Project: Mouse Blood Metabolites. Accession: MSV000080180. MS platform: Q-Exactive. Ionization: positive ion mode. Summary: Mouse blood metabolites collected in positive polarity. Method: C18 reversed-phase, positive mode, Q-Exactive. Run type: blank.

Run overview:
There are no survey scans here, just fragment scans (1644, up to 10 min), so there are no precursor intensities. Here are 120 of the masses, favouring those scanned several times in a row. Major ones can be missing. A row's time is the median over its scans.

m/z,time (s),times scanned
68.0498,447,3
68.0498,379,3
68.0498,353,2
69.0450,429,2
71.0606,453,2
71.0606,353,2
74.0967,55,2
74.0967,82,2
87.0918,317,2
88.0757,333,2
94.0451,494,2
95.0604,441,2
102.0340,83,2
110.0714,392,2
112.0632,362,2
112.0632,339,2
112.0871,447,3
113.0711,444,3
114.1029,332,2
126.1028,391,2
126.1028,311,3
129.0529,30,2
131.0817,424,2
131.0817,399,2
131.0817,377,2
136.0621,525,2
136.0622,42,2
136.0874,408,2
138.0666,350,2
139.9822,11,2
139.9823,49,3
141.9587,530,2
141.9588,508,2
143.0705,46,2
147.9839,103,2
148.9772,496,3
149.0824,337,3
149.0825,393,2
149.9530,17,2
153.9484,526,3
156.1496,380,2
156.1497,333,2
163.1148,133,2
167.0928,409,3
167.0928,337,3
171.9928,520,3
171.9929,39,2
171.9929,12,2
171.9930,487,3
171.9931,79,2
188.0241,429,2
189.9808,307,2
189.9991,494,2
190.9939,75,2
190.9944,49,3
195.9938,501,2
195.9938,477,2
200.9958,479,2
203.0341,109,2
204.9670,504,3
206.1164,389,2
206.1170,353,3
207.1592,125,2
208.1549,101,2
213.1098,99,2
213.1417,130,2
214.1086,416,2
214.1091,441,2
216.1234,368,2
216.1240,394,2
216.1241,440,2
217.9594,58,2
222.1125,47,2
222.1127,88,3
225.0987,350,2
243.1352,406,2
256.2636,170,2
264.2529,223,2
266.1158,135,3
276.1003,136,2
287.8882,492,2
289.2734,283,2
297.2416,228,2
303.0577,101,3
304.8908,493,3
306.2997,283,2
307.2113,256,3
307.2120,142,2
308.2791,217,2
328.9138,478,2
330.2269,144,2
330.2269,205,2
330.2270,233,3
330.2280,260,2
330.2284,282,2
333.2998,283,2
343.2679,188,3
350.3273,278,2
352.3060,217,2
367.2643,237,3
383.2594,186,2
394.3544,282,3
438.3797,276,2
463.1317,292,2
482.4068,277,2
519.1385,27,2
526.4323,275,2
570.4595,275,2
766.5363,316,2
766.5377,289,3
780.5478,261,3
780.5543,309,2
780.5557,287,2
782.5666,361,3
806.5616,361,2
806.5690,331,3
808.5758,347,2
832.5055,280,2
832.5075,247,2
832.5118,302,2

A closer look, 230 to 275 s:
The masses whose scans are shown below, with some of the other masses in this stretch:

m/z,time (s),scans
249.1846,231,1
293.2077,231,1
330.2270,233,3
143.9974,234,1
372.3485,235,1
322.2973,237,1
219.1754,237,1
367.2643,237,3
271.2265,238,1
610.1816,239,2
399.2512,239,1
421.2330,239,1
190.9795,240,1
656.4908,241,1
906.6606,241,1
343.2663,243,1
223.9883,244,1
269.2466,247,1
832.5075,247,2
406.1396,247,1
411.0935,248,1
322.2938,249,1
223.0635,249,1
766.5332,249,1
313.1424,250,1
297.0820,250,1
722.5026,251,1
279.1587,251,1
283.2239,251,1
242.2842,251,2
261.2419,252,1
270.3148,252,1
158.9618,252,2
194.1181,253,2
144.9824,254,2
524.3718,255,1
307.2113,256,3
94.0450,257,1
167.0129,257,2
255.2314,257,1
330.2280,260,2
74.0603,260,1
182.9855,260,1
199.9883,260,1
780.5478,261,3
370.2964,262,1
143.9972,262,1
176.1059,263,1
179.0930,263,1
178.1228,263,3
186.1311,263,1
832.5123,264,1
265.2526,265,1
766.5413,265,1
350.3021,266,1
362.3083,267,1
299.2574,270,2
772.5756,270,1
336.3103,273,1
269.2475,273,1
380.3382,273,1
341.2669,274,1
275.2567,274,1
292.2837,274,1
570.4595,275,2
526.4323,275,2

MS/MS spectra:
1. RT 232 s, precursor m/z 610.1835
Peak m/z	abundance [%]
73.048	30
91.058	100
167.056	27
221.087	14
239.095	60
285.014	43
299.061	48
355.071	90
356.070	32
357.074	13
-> Reads as siloxane background ion. (p = 0.95)

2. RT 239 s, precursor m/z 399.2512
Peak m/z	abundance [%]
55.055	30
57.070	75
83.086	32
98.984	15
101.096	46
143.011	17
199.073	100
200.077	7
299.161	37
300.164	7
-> C18H39O7P, seen as [M+H]+; assigned to Tri(butoxyethyl)phosphate, CCCCOCCOP(=O)(OCCOCCCC)OCCOCCCC. (p = 0.97). Likely class: Organic phosphoric acids and derivatives.
Possible structures for C18H39O7P [M+H]+ (probability): Tri(butoxyethyl)phosphate, CCCCOCCOP(=O)(OCCOCCCC)OCCOCCCC: 0.97 | other: 0.03
Peak formulas, by exact mass: 55.055 = C4H7+ | 57.070 = C4H9+ | 83.086 = C6H11+ | 98.984 = H4O4P+ | 101.096 = C6H13O+ | 143.011 = C2H8O5P+ | 299.161 = C12H28O6P+

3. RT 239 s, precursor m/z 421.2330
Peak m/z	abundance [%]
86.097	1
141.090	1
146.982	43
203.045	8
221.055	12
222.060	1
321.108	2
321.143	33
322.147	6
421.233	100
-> Comes out with scan 2, and the two masses fit one molecule, C18H39O7P, as [M+H]+ there and [M+Na]+ here. The ion is then C18H39NaO7P+.
Possible structures for C18H39O7P [M+Na]+ (probability): Tri(butoxyethyl)phosphate, CCCCOCCOP(=O)(OCCOCCCC)OCCOCCCC: 0.17 | other: 0.83
Peak formulas, by exact mass: 146.982 = C2H5NaO4P+ | 221.055 = C6H15NaO5P+ | 321.108 = C11H23NaO7P+ | 321.143 = C12H27NaO6P+ | 421.233 = precursor

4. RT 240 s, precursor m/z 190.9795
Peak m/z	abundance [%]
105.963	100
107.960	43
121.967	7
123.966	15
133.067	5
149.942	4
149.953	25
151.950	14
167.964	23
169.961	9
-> Reads as inorganic or metal-containing ion. (p = 0.80)

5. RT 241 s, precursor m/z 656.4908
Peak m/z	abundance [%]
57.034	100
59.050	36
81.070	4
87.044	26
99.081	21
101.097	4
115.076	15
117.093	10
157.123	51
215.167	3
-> C33H70NO11+; most likely C33H66O11 as [M+NH4]+. No structure assigned. (p = 0.96). Likely class: Organooxygen compounds.
Possible structures for C33H66O11 [M+NH4]+ (probability): C=CCOCC(C)OCC(C)OCC(C)OCC(C)OCC(C)OCC(C)OCC(C)OCC(C)OCC(C)OCC(C)O (in silico): 0.10 | C=CCOC(C)COC(C)COC(C)COC(C)COC(C)COC(C)COC(C)COC(C)COC(C)COC(C)CO (in silico): 0.08 | CCC(C)(C)C(=O)OCC(C)OCC(C)OCC(C)OCC(C)OCC(C)OCC(C)OCC(C)OCC(C)OCC(C)O: 0.03 | C=CCOCCCOCCCOCCCOCCCOCCCOCCCOCCCOCCCOCCCOCC(C)O: 0.03 | other: 0.76
Peak formulas, by exact mass: 57.034 = C3H5O+ | 59.050 = C3H7O+ | 87.044 = C4H7O2+ | 99.081 = C6H11O+ | 101.097 = C6H13O+ | 115.076 = C6H11O2+ | 117.093 = C6H13O2+ | 157.123 = C9H17O2+

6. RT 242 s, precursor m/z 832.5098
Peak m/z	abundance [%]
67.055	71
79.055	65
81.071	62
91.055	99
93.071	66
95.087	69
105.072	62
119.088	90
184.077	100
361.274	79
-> Likely the lipid PS 40:8 (C46H74NO10P, [M+H]+). (p = 0.74).
Peak formulas, by exact mass: 67.055 = C5H7+ | 79.055 = C6H7+ | 81.071 = C6H9+ | 91.055 = C7H7+ | 93.071 = C7H9+ | 95.087 = C7H11+ | 105.072 = C8H9+ | 119.088 = C9H11+ | 184.077 = C12H10NO+ | 361.274 = C23H37O3+

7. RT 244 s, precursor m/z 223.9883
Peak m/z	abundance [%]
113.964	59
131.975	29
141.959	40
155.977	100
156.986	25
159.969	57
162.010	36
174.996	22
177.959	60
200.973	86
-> Reads as inorganic or metal-containing ion. (p = 0.80)

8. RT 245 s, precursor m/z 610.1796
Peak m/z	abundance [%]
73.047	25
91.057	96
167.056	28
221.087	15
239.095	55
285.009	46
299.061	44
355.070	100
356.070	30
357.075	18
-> Reads as siloxane background ion. (p = 0.95)

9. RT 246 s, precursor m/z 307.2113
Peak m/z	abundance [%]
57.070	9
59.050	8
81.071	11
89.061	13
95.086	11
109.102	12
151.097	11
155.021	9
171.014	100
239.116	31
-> Low-mass fragments fit 109.102 C8H13+, 95.086 C7H11+, 89.061 C4H9O2+, 81.071 C6H9+, 59.050 C3H7O+, 57.070 C4H9+.

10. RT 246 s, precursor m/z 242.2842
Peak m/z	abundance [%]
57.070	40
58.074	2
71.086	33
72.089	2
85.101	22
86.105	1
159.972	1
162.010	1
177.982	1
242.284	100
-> Composition C16H36N+; not identified further. (p = 1.00). Likely class: Organonitrogen compounds.
Peak formulas, by exact mass: 57.070 = C4H9+ | 71.086 = C5H11+ | 85.101 = C6H13+ | 242.284 = precursor

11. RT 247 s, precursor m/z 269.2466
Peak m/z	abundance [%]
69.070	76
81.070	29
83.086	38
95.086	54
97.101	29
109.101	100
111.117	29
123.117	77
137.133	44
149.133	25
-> C17H33O2+; most likely C17H32O2 as [M+H]+. No structure assigned. (p = 0.86).
Possible structures for C17H32O2 [M+H]+ (probability): CC(O)CC1C(C)(O)CCC2C(C)(C)CCCC21C: 0.16 | other: 0.84
Peak formulas, by exact mass: 69.070 = C5H9+ | 81.070 = C6H9+ | 83.086 = C6H11+ | 95.086 = C7H11+ | 97.101 = C7H13+ | 109.101 = C8H13+ | 111.117 = C8H15+ | 123.117 = C9H15+ | 137.133 = C10H17+

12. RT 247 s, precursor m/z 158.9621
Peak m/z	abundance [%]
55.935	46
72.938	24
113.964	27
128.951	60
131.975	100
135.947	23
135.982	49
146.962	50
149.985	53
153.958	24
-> Reads as salt cluster ion. (p = 0.80)

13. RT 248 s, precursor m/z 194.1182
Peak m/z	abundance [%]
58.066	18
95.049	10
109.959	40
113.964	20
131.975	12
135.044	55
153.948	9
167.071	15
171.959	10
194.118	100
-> Composition C11H16NO2+; not identified further.

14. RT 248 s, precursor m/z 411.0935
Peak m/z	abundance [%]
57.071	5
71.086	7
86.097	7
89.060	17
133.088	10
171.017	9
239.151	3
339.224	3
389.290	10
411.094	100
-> Low-mass fragments fit 89.060 C4H9O2+, 86.097 C5H12N+, 71.086 C5H11+, 57.071 C4H9+.

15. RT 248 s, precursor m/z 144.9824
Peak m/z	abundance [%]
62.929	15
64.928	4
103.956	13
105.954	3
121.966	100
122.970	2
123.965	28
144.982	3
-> Reads as inorganic or metal-containing ion. (p = 0.80)

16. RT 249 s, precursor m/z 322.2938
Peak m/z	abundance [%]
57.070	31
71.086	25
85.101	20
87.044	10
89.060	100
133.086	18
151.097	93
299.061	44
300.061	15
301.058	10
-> [M+NH4]+ of C17H36O4; probably 2-[2-(2-undecoxyethoxy)ethoxy]ethanol, CCCCCCCCCCCOCCOCCOCCO or a near isomer. (p = 0.71). Likely class: Organooxygen compounds.
Peak formulas, by exact mass: 57.070 = C4H9+ | 71.086 = C5H11+ | 85.101 = C6H13+ | 87.044 = C4H7O2+ | 151.097 = C6H15O4+

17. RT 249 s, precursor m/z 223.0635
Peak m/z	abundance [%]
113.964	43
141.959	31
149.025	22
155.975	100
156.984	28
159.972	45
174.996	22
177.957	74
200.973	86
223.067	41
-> Reads as inorganic or metal-containing ion. (p = 0.80)

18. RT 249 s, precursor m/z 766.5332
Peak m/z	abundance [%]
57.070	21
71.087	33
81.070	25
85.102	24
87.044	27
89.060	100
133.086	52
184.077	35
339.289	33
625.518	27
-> Neutral losses: C2H8NO4P to 625.518. Low-mass fragments fit 89.060 C4H9O2+, 87.044 C4H7O2+, 85.102 C6H13+, 71.087 C5H11+, 57.070 C4H9+.

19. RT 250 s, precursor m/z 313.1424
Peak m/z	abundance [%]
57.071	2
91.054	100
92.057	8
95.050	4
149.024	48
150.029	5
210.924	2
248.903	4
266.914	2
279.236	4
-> [M+H]+ of C19H20O4: Benzyl butyl phthalate, CCCCOC(=O)c1ccccc1C(=O)OCc1ccccc1, or an isomer much like it. (p = 0.92).
Peak formulas, by exact mass: 91.054 = C7H7+ | 95.050 = C6H7O+ | 149.024 = C8H5O3+

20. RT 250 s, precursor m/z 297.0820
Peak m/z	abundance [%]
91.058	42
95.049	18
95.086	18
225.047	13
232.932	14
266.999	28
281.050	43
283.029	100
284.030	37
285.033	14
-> Not annotated.

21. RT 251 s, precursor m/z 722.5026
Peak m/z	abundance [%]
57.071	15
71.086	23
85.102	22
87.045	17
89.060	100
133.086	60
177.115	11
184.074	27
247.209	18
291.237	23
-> Tentatively CCCCCCCCCc1ccc(OCCOCCOCCOCCOCCOCCOCCOCCOCCOCCOCCO)cc1 or a related isomer (C37H68O12, [M+NH4]+). (p = 0.52). Likely class: Phenol ethers.
Possible structures for C37H68O12 [M+NH4]+ (probability): CCCCCCCCCc1ccc(OCCOCCOCCOCCOCCOCCOCCOCCOCCOCCOCCO)cc1: 0.37 | CCCCCCC(C)(C)c1ccc(OCCOCCOCCOCCOCCOCCOCCOCCOCCOCCOCCO)cc1: 0.11 | CCC(C)CCC(CC)c1ccc(OCCOCCOCCOCCOCCOCCOCCOCCOCCOCCOCCO)cc1: 0.06 | other: 0.46
Peak formulas, by exact mass: 57.071 = C4H9+ | 71.086 = C5H11+ | 85.102 = C6H13+ | 87.045 = C4H7O2+ | 89.060 = C4H9O2+ | 133.086 = C6H13O3+

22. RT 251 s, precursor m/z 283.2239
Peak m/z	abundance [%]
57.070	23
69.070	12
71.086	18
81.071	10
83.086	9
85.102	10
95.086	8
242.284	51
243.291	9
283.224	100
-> Composition C15H32NaO3+; not identified further. (p = 0.98). Likely class: Organooxygen compounds. Another ion of the same compound would help confirm this.
Peak formulas, by exact mass: 57.070 = C4H9+ | 69.070 = C5H9+ | 71.086 = C5H11+ | 81.071 = C6H9+ | 83.086 = C6H11+ | 85.102 = C6H13+ | 95.086 = C7H11+ | 283.224 = precursor

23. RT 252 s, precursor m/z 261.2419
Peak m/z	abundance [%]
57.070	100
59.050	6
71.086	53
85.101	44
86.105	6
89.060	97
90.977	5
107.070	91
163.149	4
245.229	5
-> [M+H]+ of C15H32O3; probably 2-(2-undecoxyethoxy)ethanol, CCCCCCCCCCCOCCOCCO or a near isomer. (p = 0.74). Likely class: Organooxygen compounds.
Peak formulas, by exact mass: 57.070 = C4H9+ | 59.050 = C3H7O+ | 71.086 = C5H11+ | 85.101 = C6H13+ | 107.070 = C4H11O3+ | 163.149 = C12H19+

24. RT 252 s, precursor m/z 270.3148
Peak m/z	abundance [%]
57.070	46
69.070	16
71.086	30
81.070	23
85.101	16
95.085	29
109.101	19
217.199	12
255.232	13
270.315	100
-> Composition C18H40N+; not identified further.

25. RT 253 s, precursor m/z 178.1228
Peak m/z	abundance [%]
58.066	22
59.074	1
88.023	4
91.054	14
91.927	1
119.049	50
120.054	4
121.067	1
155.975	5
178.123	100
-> Composition C11H16NO+; not identified further. (p = 1.00). Likely class: Benzene and substituted derivatives.
Possible structures for C11H16NO [M]+ (probability): (3-formylphenyl)methyl-trimethylazanium, C[N+](C)(C)Cc1cccc(C=O)c1: 0.34 | (2-formylphenyl)methyl-trimethylazanium, C[N+](C)(C)Cc1ccccc1C=O: 0.27 | trimethyl(phenacyl)azanium, C[N+](C)(C)CC(=O)c1ccccc1: 0.16 | (4-formylphenyl)methyl-trimethylazanium, C[N+](C)(C)Cc1ccc(C=O)cc1: 0.04 | other: 0.19
Peak formulas, by exact mass: 58.066 = C3H8N+ | 91.054 = C7H7+ (loss of C4H9NO) | 119.049 = C8H7O+ (loss of C3H9N) | 178.123 = precursor

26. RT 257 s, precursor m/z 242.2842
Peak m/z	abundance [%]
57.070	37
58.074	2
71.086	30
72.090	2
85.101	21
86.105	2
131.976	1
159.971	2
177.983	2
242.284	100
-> Composition C16H36N+; not identified further. (p = 1.00).
Peak formulas, by exact mass: 57.070 = C4H9+ | 71.086 = C5H11+ | 85.101 = C6H13+ | 242.284 = precursor

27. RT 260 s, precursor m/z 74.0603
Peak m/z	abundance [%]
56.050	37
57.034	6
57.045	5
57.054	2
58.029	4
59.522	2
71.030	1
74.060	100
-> C3H8NO+; most likely C3H7NO as [M+H]+. No structure assigned. (p = 0.96).
Possible structures for C3H7NO [M+H]+ (probability): Aminoacetone, CC(=O)CN: 0.42 | Acetone oxime, CC(C)=NO: 0.06 | N-Methylacetamide, CNC(C)=O: 0.03 | 3-Aminopropanal, NCCC=O: 0.03 | other: 0.46
Peak formulas, by exact mass: 56.050 = C3H6N+ (loss of H2O) | 57.034 = C3H5O+ (loss of NH3) | 58.029 = C2H4NO+ (loss of CH4) | 74.060 = precursor

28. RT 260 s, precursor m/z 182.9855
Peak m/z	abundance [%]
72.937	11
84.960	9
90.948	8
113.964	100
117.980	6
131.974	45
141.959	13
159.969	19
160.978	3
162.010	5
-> Reads as inorganic or metal-containing ion. (p = 0.80)

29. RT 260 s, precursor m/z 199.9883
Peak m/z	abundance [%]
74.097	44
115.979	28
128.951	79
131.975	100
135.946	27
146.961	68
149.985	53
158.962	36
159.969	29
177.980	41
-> Reads as inorganic or metal-containing ion. (p = 0.80)

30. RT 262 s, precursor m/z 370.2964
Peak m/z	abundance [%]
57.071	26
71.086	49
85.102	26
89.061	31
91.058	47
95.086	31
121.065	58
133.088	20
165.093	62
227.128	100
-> C21H40NO4+; most likely C21H36O4 as [M+NH4]+. No structure assigned. (p = 0.92). Likely class: Phenol ethers.
Peak formulas, by exact mass: 57.071 = C4H9+ | 71.086 = C5H11+ | 85.102 = C6H13+ | 95.086 = C7H11+ | 121.065 = C8H9O+ | 227.128 = C12H19O4+

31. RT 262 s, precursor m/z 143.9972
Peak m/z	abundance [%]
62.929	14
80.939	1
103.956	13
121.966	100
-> Reads as inorganic or metal-containing ion. This scan alone may not settle the call. (p = 0.75)

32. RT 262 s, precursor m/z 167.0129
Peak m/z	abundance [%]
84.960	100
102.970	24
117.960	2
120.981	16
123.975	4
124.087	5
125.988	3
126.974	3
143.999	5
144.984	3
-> Reads as inorganic or metal-containing ion. (p = 0.80)

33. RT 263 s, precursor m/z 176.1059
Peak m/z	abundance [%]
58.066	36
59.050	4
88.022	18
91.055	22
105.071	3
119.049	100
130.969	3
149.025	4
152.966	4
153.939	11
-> C11H14NO+; most likely C11H13NO as [M+H]+. No structure assigned. (p = 0.88).
Peak formulas, by exact mass: 58.066 = C3H8N+ | 91.055 = C7H7+ (loss of C4H7NO) | 119.049 = C8H7O+ (loss of C3H7N)

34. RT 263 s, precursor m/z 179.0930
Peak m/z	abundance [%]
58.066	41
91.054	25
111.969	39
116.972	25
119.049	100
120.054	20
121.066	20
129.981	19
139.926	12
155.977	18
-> Composition C8H11N4O+; not identified further. This scan alone may not settle the call.

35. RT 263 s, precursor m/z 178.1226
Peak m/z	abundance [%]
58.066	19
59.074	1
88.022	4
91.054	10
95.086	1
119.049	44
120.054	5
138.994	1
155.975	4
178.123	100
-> Composition C11H16NO+; not identified further. (p = 1.00). Likely class: Benzene and substituted derivatives.
Possible structures for C11H16NO [M]+ (probability): (3-formylphenyl)methyl-trimethylazanium, C[N+](C)(C)Cc1cccc(C=O)c1: 0.34 | (2-formylphenyl)methyl-trimethylazanium, C[N+](C)(C)Cc1ccccc1C=O: 0.27 | trimethyl(phenacyl)azanium, C[N+](C)(C)CC(=O)c1ccccc1: 0.16 | (4-formylphenyl)methyl-trimethylazanium, C[N+](C)(C)Cc1ccc(C=O)cc1: 0.04 | other: 0.19
Peak formulas, by exact mass: 58.066 = C3H8N+ | 91.054 = C7H7+ (loss of C4H9NO) | 119.049 = C8H7O+ (loss of C3H9N) | 178.123 = precursor

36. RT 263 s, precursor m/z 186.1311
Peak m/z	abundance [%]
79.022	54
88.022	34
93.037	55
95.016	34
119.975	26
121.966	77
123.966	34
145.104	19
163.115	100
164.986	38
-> Ion formula probably C10H20NS+. Some main peaks are unassigned, so the spectrum may be mixed.

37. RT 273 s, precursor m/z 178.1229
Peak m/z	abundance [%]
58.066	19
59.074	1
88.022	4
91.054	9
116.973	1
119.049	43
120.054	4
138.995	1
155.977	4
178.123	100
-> Composition C11H16NO+; not identified further. (p = 1.00). Likely class: Benzene and substituted derivatives.
Possible structures for C11H16NO [M]+ (probability): (3-formylphenyl)methyl-trimethylazanium, C[N+](C)(C)Cc1cccc(C=O)c1: 0.34 | (2-formylphenyl)methyl-trimethylazanium, C[N+](C)(C)Cc1ccccc1C=O: 0.27 | trimethyl(phenacyl)azanium, C[N+](C)(C)CC(=O)c1ccccc1: 0.16 | (4-formylphenyl)methyl-trimethylazanium, C[N+](C)(C)Cc1ccc(C=O)cc1: 0.04 | other: 0.19
Peak formulas, by exact mass: 58.066 = C3H8N+ | 91.054 = C7H7+ (loss of C4H9NO) | 119.049 = C8H7O+ (loss of C3H9N) | 178.123 = precursor

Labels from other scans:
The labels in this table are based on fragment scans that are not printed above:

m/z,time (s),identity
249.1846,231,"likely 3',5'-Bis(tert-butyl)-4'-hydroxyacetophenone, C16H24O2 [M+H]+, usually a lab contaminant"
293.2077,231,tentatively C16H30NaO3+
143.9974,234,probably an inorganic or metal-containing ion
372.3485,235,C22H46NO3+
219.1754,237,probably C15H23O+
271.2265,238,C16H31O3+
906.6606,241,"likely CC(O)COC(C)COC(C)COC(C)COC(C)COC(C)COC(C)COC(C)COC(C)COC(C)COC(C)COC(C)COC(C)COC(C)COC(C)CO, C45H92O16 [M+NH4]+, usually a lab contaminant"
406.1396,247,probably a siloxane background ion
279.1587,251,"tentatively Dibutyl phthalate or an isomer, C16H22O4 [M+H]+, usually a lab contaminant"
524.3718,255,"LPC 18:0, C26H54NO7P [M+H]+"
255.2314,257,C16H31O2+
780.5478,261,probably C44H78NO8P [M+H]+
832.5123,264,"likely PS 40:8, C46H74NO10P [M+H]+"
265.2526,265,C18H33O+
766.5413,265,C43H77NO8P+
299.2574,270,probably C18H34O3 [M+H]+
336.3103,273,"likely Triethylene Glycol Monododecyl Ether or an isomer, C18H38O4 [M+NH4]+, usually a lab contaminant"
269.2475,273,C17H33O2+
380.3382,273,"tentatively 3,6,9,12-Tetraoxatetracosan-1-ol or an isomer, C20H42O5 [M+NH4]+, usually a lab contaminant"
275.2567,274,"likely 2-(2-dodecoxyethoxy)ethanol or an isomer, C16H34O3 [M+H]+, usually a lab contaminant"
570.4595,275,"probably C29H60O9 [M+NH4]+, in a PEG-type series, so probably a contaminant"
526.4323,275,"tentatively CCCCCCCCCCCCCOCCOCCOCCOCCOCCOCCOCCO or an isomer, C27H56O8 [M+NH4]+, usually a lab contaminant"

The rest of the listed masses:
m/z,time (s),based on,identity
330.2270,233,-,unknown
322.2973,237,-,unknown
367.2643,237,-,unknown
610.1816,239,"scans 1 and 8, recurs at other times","probably a siloxane background ion (perhaps background, or a peak's tail)"
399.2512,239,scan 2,"Tri(butoxyethyl)phosphate, C18H39O7P [M+H]+, usually a lab contaminant"
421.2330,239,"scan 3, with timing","probably [M+Na]+ of the molecule that gives 399.2512 (Tri(butoxyethyl)phosphate), usually a lab contaminant"
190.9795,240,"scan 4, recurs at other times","probably an inorganic or metal-containing ion (perhaps background, or a peak's tail)"
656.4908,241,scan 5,probably C33H66O11 [M+NH4]+
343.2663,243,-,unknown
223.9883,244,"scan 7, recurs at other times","probably an inorganic or metal-containing ion (perhaps background, or a peak's tail)"
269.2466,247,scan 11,probably C17H32O2 [M+H]+
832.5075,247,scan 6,"likely PS 40:8, C46H74NO10P [M+H]+"
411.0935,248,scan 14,unknown
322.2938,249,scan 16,"likely 2-[2-(2-undecoxyethoxy)ethoxy]ethanol or an isomer, C17H36O4 [M+NH4]+, usually a lab contaminant"
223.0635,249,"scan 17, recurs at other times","probably an inorganic or metal-containing ion (perhaps background, or a peak's tail)"
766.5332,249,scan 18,unknown
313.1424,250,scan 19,"Benzyl butyl phthalate or an isomer, C19H20O4 [M+H]+, usually a lab contaminant"
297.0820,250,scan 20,unknown
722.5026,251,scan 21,"tentatively CCCCCCCCCc1ccc(OCCOCCOCCOCCOCCOCCOCCOCCOCCOCCOCCO)cc1 or an isomer, C37H68O12 [M+NH4]+, usually a lab contaminant"
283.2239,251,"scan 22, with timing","probably [M+Na]+ of the molecule that gives 261.2419 (likely 2-(2-undecoxyethoxy)ethanol or an isomer), usually a lab contaminant"
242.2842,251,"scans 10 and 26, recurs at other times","C16H36N+ (perhaps background, or a peak's tail)"
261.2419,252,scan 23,"likely 2-(2-undecoxyethoxy)ethanol or an isomer, C15H32O3 [M+H]+, usually a lab contaminant"
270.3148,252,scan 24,probably C18H40N+
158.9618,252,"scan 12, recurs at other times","probably a salt cluster ion (perhaps background, or a peak's tail)"
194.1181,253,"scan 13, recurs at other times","probably C11H16NO2+ (perhaps background, or a peak's tail)"
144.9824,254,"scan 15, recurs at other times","probably an inorganic or metal-containing ion (perhaps background, or a peak's tail)"
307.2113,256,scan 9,unknown
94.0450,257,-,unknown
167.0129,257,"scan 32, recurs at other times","probably an inorganic or metal-containing ion (perhaps background, or a peak's tail)"
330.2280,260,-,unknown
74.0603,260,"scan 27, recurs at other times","probably C3H7NO [M+H]+ (perhaps background, or a peak's tail)"
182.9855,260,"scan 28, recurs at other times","probably an inorganic or metal-containing ion (perhaps background, or a peak's tail)"
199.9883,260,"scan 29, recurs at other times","probably an inorganic or metal-containing ion (perhaps background, or a peak's tail)"
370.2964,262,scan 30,probably C21H36O4 [M+NH4]+
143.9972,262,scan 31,probably an inorganic or metal-containing ion
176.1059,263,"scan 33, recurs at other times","probably C11H13NO [M+H]+ (perhaps background, or a peak's tail)"
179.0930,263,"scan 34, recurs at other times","probably C8H11N4O+ (perhaps background, or a peak's tail)"
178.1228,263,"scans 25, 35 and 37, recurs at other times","C11H16NO+ (perhaps background, or a peak's tail)"
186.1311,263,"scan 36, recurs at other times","tentatively C10H20NS+ (the spectrum may be mixed) (perhaps background, or a peak's tail)"
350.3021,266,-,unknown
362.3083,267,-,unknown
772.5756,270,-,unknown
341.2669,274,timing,"probably [M+Na]+ of the molecule that gives 336.3103 (likely Triethylene Glycol Monododecyl Ether or an isomer), usually a lab contaminant"
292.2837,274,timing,"probably [M+NH4]+ of the molecule that gives 275.2567 (likely 2-(2-dodecoxyethoxy)ethanol or an isomer), usually a lab contaminant"

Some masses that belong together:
- At 239 s, 2 masses probably come from one molecule, Tri(butoxyethyl)phosphate (C18H39O7P), usually a lab contaminant: 399.2512 [M+H]+ and 421.2330 [M+Na]+.
- At 252 s, 2 masses probably come from one molecule, likely 2-(2-undecoxyethoxy)ethanol or an isomer (C15H32O3), usually a lab contaminant: 261.2419 [M+H]+ and 283.2239 [M+Na]+.
- At 273 s, 2 masses probably come from one molecule, likely Triethylene Glycol Monododecyl Ether or an isomer (C18H38O4), usually a lab contaminant: 336.3103 [M+NH4]+ and 341.2669 [M+Na]+.
- At 274 s, 2 masses probably come from one molecule, likely 2-(2-dodecoxyethoxy)ethanol or an isomer (C16H34O3), usually a lab contaminant: 275.2567 [M+H]+ and 292.2837 [M+NH4]+.